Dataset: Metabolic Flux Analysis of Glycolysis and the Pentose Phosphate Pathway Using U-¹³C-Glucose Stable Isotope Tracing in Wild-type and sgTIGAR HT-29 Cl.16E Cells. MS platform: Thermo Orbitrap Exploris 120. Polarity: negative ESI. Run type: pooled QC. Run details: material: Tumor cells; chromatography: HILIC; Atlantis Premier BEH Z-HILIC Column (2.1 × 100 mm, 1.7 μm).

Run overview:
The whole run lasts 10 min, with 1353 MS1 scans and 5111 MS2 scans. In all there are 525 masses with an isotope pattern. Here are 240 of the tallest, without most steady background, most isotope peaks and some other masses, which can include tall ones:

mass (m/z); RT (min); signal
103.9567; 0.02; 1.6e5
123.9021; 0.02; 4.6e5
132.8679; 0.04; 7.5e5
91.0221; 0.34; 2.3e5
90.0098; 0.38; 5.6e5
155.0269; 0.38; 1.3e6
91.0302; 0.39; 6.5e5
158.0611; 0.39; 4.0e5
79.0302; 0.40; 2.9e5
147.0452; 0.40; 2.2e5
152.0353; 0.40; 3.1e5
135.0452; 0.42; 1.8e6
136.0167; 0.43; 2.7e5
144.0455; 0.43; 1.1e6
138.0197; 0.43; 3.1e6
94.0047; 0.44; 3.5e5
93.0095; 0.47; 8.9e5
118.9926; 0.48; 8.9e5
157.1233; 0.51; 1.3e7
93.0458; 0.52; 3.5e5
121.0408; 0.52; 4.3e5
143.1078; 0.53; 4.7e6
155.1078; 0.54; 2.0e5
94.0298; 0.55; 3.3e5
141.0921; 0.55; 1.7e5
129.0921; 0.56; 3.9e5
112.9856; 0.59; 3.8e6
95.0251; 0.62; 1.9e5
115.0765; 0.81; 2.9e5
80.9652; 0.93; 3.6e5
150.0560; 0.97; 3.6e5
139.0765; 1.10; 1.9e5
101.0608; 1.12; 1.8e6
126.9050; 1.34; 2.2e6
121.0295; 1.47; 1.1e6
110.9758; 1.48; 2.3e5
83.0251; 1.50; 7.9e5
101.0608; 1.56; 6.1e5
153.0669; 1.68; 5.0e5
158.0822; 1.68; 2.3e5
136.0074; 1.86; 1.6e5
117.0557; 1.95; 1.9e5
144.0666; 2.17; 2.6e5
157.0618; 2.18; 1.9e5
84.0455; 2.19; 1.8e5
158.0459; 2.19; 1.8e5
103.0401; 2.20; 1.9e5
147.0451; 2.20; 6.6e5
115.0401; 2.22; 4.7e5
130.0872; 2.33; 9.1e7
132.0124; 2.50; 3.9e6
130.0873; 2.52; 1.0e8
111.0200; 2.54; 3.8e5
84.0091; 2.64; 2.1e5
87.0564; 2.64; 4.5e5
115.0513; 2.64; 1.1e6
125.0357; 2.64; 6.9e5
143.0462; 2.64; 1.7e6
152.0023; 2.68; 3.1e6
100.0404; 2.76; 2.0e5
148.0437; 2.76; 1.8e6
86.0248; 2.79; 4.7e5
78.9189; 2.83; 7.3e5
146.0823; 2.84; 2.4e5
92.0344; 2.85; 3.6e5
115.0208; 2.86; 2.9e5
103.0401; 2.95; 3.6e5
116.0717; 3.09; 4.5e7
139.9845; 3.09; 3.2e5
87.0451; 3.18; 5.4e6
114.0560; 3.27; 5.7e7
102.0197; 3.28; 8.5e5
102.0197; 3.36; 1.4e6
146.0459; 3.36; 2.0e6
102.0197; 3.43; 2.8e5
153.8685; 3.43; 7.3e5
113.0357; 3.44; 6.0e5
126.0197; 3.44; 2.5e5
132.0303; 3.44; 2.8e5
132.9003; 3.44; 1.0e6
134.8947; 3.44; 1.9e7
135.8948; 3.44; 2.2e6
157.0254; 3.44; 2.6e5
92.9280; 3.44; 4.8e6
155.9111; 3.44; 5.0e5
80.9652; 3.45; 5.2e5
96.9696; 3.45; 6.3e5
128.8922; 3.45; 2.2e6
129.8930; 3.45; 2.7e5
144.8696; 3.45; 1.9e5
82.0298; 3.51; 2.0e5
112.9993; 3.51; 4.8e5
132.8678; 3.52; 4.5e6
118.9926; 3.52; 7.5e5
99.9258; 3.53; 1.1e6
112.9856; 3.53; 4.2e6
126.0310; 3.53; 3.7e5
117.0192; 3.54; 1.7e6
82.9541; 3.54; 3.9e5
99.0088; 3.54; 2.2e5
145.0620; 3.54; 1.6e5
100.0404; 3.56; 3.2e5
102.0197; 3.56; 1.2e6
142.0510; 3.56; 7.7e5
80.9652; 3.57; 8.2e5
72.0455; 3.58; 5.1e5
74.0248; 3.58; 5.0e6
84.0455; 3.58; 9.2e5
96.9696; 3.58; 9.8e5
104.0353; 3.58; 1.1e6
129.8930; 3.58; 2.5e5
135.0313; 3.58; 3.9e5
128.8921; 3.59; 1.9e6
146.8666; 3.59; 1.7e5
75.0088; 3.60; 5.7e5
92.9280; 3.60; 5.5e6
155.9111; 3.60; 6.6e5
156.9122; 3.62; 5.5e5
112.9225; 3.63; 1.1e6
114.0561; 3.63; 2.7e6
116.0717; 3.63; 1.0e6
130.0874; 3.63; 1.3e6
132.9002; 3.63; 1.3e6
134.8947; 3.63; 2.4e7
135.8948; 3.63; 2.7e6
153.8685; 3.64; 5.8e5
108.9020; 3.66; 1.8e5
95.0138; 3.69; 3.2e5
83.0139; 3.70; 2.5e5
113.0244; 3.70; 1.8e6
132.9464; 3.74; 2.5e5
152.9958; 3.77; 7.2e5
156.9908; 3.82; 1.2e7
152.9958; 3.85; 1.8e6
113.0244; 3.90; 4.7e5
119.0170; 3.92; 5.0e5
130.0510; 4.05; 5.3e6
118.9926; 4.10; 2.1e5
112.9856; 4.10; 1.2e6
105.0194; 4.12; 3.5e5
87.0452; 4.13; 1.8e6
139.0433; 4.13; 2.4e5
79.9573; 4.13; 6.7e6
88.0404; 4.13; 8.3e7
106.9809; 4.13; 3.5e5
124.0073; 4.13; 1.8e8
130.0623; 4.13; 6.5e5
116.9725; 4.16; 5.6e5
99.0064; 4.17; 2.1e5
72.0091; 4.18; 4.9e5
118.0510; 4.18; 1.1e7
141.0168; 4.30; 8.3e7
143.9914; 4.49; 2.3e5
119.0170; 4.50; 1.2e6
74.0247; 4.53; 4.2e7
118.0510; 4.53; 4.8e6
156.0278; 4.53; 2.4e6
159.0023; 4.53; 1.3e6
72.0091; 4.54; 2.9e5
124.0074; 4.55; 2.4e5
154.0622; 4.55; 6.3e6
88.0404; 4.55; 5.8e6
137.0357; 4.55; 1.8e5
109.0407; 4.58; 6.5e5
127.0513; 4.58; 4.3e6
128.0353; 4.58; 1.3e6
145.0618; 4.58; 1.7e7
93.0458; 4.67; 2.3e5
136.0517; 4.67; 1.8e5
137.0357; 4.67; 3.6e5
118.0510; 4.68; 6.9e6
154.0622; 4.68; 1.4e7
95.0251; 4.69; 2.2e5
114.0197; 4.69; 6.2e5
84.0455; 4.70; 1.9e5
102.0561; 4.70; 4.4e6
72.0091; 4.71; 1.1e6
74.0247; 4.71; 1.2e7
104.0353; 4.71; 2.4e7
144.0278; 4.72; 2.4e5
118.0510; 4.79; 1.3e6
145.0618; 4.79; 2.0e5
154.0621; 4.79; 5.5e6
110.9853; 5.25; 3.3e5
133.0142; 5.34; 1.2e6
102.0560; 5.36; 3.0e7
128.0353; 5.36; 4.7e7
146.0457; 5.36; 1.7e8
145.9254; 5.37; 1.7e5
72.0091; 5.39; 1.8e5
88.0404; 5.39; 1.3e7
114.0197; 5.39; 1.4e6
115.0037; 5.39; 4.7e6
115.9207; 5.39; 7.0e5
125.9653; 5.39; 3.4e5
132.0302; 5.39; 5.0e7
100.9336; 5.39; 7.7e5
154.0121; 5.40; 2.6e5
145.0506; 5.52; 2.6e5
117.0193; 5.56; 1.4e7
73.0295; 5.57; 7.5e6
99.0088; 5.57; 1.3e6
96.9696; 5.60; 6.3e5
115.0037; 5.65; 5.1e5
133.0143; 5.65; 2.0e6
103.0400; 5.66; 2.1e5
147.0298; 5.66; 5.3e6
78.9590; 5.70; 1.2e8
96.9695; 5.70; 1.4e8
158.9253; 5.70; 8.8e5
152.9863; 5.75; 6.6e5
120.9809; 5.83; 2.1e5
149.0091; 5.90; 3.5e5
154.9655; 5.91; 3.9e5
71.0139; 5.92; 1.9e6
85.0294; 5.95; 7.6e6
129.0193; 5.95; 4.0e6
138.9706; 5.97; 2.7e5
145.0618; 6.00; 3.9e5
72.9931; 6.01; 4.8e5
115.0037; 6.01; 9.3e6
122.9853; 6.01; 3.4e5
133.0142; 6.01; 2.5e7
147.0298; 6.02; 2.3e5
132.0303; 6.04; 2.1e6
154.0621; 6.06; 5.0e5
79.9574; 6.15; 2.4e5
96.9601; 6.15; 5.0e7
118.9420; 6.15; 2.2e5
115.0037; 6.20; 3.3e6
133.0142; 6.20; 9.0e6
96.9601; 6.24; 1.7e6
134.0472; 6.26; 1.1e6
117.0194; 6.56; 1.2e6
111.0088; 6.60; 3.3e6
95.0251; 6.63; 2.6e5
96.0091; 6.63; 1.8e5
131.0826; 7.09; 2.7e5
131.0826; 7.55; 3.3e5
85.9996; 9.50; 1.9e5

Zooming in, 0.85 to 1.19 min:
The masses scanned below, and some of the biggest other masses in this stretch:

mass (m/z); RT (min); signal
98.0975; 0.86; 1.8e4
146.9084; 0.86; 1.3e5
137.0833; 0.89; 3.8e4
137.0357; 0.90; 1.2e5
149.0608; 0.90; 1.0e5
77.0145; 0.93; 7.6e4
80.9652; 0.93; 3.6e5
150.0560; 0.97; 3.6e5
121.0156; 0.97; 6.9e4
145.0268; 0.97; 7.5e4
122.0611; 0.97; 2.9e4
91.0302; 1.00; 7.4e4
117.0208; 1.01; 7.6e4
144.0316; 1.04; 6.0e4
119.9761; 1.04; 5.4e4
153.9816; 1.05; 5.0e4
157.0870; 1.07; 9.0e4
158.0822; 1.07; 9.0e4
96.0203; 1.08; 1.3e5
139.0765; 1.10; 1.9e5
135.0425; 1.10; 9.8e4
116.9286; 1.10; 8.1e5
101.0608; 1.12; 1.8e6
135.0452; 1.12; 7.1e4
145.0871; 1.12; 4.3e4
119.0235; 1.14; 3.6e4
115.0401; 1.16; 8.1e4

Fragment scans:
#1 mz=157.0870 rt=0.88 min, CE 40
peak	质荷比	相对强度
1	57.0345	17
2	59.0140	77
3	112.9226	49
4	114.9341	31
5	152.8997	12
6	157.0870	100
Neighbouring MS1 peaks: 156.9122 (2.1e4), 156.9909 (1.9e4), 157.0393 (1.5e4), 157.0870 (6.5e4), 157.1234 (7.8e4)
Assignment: Likely formula C8H14O3 ([M-H]-, ion C8H13O3-). The spectrum may be mixed.
Peak assignments: 57.0345 = C3H5O-; 59.0140 = C2H3O2-; 157.0870 = C8H13O3- (precursor)

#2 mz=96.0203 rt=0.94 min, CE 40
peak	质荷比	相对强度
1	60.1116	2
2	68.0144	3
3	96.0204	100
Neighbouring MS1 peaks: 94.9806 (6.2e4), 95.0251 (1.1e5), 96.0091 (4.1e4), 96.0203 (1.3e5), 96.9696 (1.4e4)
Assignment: Tentative composition C3H2N3O-. This scan alone may not settle the call.

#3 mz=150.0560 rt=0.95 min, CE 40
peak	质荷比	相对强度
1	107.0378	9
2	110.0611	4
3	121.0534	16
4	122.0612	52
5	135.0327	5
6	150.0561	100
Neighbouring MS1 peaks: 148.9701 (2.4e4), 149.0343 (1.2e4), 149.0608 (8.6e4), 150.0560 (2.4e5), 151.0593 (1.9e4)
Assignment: Likely formula C8H9NO2 ([M-H]-, ion C8H8NO2-).
Peak assignments: 107.0378 = C6H5NO-•; 121.0534 = C7H7NO-•; 122.0612 = C7H8NO-; 150.0561 = C8H8NO2- (precursor)

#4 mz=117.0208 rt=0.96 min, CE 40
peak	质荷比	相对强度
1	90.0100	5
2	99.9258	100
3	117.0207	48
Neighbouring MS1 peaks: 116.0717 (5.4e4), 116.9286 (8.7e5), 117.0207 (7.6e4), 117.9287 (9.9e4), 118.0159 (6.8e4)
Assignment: Likely inorganic or metal-containing ion. This scan alone may not settle the call. The spectrum may be mixed.

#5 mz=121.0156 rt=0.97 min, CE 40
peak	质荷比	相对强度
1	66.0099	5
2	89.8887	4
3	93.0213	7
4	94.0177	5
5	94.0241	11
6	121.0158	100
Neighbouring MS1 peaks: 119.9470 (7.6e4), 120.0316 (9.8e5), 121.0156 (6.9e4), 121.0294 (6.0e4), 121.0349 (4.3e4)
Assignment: Tentative composition C4HN4O-. The spectrum may be mixed.

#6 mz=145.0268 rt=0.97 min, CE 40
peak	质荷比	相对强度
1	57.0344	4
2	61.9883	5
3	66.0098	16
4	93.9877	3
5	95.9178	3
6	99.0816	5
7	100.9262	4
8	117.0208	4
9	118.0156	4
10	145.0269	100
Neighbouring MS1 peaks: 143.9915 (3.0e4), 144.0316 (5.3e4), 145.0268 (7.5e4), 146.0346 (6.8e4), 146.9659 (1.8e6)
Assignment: Tentative composition C5HN6-. This spectrum alone may not be enough to confirm it. The spectrum may be mixed.

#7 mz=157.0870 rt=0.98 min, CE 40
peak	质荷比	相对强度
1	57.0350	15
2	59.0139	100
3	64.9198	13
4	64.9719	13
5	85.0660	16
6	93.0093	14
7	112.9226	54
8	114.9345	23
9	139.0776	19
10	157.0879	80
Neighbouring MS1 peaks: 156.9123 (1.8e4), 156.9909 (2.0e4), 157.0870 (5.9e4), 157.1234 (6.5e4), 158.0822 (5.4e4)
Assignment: Likely formula C8H14O3 ([M-H]-, ion C8H13O3-). The spectrum may be mixed.

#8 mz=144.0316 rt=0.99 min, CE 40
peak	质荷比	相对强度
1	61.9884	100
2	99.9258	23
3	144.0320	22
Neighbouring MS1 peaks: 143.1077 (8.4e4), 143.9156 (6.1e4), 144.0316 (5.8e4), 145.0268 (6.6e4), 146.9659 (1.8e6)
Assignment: Tentative composition C6H2N5-. Some main peaks are unassigned, so the spectrum may be mixed. The spectrum may be mixed.

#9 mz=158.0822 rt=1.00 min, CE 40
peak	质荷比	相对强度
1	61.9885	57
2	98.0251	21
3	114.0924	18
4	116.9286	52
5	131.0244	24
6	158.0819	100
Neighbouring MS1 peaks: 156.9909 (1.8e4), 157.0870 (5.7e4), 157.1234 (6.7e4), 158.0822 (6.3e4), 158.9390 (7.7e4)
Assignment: Composition C7H12NO3-; not identified further.
Peak assignments: 98.0251 = C4H4NO2-; 114.0924 = C6H12NO-; 158.0819 = C7H12NO3- (precursor)

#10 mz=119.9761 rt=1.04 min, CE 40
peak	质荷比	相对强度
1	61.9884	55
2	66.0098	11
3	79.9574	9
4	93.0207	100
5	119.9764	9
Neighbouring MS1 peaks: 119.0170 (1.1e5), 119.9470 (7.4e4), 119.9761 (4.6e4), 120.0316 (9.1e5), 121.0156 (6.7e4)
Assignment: Tentative composition C2H2NO3S-. This spectrum alone may not be enough to confirm it. The spectrum may be mixed.

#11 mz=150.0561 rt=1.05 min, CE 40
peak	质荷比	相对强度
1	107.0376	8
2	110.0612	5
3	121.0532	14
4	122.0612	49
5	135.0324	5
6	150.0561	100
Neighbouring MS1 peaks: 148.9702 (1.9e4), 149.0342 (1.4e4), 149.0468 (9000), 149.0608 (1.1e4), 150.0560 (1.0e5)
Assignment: Likely formula C8H9NO2 ([M-H]-, ion C8H8NO2-).
Peak assignments: 107.0376 = C6H5NO-•; 121.0532 = C7H7NO-•; 122.0612 = C7H8NO-; 150.0561 = C8H8NO2- (precursor)

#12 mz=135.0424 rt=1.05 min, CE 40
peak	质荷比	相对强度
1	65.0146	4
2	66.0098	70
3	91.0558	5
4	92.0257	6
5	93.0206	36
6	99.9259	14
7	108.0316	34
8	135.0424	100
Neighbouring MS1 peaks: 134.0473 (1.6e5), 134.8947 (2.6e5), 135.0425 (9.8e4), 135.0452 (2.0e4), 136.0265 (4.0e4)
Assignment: Likely formula C4H4N6 ([M-H]-, ion C4H3N6-).

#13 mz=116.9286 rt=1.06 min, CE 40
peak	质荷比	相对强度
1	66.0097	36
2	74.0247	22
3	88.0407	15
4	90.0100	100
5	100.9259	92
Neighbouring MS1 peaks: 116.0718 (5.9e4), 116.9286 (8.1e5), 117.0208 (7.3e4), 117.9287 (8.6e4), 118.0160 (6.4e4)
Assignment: No confident match or formula.

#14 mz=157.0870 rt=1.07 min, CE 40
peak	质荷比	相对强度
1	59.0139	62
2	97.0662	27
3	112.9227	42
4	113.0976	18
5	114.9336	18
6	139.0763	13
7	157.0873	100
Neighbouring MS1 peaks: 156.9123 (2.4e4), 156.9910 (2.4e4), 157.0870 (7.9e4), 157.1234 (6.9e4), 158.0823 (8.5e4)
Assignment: Composition C8H13O3-; not identified further.
Peak assignments: 59.0139 = C2H3O2-; 97.0662 = C6H9O-; 113.0976 = C7H13O-; 139.0763 = C8H11O2-; 157.0873 = C8H13O3- (precursor)

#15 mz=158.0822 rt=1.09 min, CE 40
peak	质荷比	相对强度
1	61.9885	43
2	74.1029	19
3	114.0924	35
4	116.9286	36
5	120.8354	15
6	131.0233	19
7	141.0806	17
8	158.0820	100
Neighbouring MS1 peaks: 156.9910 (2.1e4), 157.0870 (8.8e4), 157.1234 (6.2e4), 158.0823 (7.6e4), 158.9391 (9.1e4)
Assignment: Tentative composition C7H12NO3-.
Peak assignments: 114.0924 = C6H12NO-; 158.0820 = C7H12NO3- (precursor)

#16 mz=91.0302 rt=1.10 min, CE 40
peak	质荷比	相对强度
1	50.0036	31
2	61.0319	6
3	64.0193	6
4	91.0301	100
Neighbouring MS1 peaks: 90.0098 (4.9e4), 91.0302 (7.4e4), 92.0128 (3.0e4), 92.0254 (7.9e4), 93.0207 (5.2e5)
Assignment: Likely formula C5H4N2 ([M-H]-, ion C5H3N2-).
Peak assignments: 50.0036 = C3N-; 64.0193 = C4H2N-; 91.0301 = C5H3N2- (precursor)
Ranked candidates for C5H4N2 [M-H]-: Pyrrole-2-carbonitrile, N#Cc1ccc[nH]1 40%; 1H-pyrrole-3-carbonitrile, N#Cc1cc[nH]c1 7%; something else 53%

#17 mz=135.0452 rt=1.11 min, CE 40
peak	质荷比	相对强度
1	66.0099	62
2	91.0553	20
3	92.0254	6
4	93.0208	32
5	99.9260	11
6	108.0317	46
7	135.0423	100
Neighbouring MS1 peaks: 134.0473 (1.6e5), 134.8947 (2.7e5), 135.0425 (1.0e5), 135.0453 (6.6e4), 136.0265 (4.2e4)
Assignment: Likely formula C8H8O2 ([M-H]-, ion C8H7O2-). The spectrum may be mixed.

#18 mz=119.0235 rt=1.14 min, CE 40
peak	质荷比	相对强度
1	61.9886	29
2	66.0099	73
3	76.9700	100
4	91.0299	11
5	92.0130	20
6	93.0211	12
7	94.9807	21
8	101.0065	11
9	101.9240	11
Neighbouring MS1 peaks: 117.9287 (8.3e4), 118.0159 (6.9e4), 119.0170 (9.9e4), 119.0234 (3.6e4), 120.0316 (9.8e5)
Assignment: Low-mass fragments fit 91.0299 C5H3N2-. The spectrum may be mixed.

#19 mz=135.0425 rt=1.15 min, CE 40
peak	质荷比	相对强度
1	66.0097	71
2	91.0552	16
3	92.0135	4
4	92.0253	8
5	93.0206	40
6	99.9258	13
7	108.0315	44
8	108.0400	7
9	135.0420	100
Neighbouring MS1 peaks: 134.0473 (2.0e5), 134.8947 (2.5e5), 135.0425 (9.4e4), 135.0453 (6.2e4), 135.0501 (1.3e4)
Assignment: Likely formula C4H4N6 ([M-H]-, ion C4H3N6-).

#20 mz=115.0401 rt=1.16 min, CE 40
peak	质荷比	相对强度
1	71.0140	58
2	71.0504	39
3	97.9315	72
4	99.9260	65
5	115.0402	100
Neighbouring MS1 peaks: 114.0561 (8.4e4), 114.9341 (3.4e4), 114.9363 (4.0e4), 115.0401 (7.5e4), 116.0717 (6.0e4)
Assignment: Likely formula C5H8O3 ([M-H]-, ion C5H7O3-). The spectrum may be mixed.

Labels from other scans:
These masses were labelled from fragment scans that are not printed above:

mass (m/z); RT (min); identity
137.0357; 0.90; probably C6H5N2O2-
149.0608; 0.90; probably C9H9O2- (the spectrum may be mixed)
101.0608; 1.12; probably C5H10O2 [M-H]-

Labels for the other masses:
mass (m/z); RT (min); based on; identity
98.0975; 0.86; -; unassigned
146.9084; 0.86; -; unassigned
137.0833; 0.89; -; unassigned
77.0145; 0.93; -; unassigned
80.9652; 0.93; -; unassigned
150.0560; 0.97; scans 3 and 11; probably C8H9NO2 [M-H]-
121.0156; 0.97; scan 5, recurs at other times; tentatively C4HN4O- (the spectrum may be mixed) (perhaps background, or a peak's tail)
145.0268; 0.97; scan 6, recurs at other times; tentatively C5HN6- (the spectrum may be mixed) (perhaps background, or a peak's tail)
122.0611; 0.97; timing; probably an in-source fragment of the molecule that gives 150.0560 (C8H9NO2)
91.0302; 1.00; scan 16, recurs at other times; probably C5H4N2 [M-H]- (perhaps background, or a peak's tail)
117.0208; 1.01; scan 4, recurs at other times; probably an inorganic or metal-containing ion (perhaps background, or a peak's tail)
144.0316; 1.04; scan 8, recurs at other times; tentatively C6H2N5- (the spectrum may be mixed) (perhaps background, or a peak's tail)
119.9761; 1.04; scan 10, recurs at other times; tentatively C2H2NO3S- (the spectrum may be mixed) (perhaps background, or a peak's tail)
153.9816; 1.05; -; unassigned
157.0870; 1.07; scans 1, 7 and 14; probably C8H14O3 [M-H]- (the spectrum may be mixed)
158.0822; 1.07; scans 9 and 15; C7H12NO3-
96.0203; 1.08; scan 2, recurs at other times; tentatively C3H2N3O- (perhaps background, or a peak's tail)
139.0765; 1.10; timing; probably [M-H-H2O]- of the molecule that gives 157.0870 (C8H14O3)
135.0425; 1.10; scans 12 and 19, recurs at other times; probably C4H4N6 [M-H]- (perhaps background, or a peak's tail)
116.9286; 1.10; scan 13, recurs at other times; unassigned (perhaps background, or a peak's tail)
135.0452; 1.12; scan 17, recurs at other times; probably C8H8O2 [M-H]- (the spectrum may be mixed) (perhaps background, or a peak's tail)
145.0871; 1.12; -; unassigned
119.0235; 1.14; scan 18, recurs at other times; unassigned (perhaps background, or a peak's tail)
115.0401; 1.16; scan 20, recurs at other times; probably C5H8O3 [M-H]- (the spectrum may be mixed) (perhaps background, or a peak's tail)

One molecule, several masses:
- At 0.97 min, 2 masses probably come from one molecule, C8H9NO2: 150.0560 [M-H]- and 122.0611 fragment.
- At 1.07 min, 2 masses probably come from one molecule, C8H14O3: 157.0870 [M-H]- and 139.0765 [M-H-H2O]-.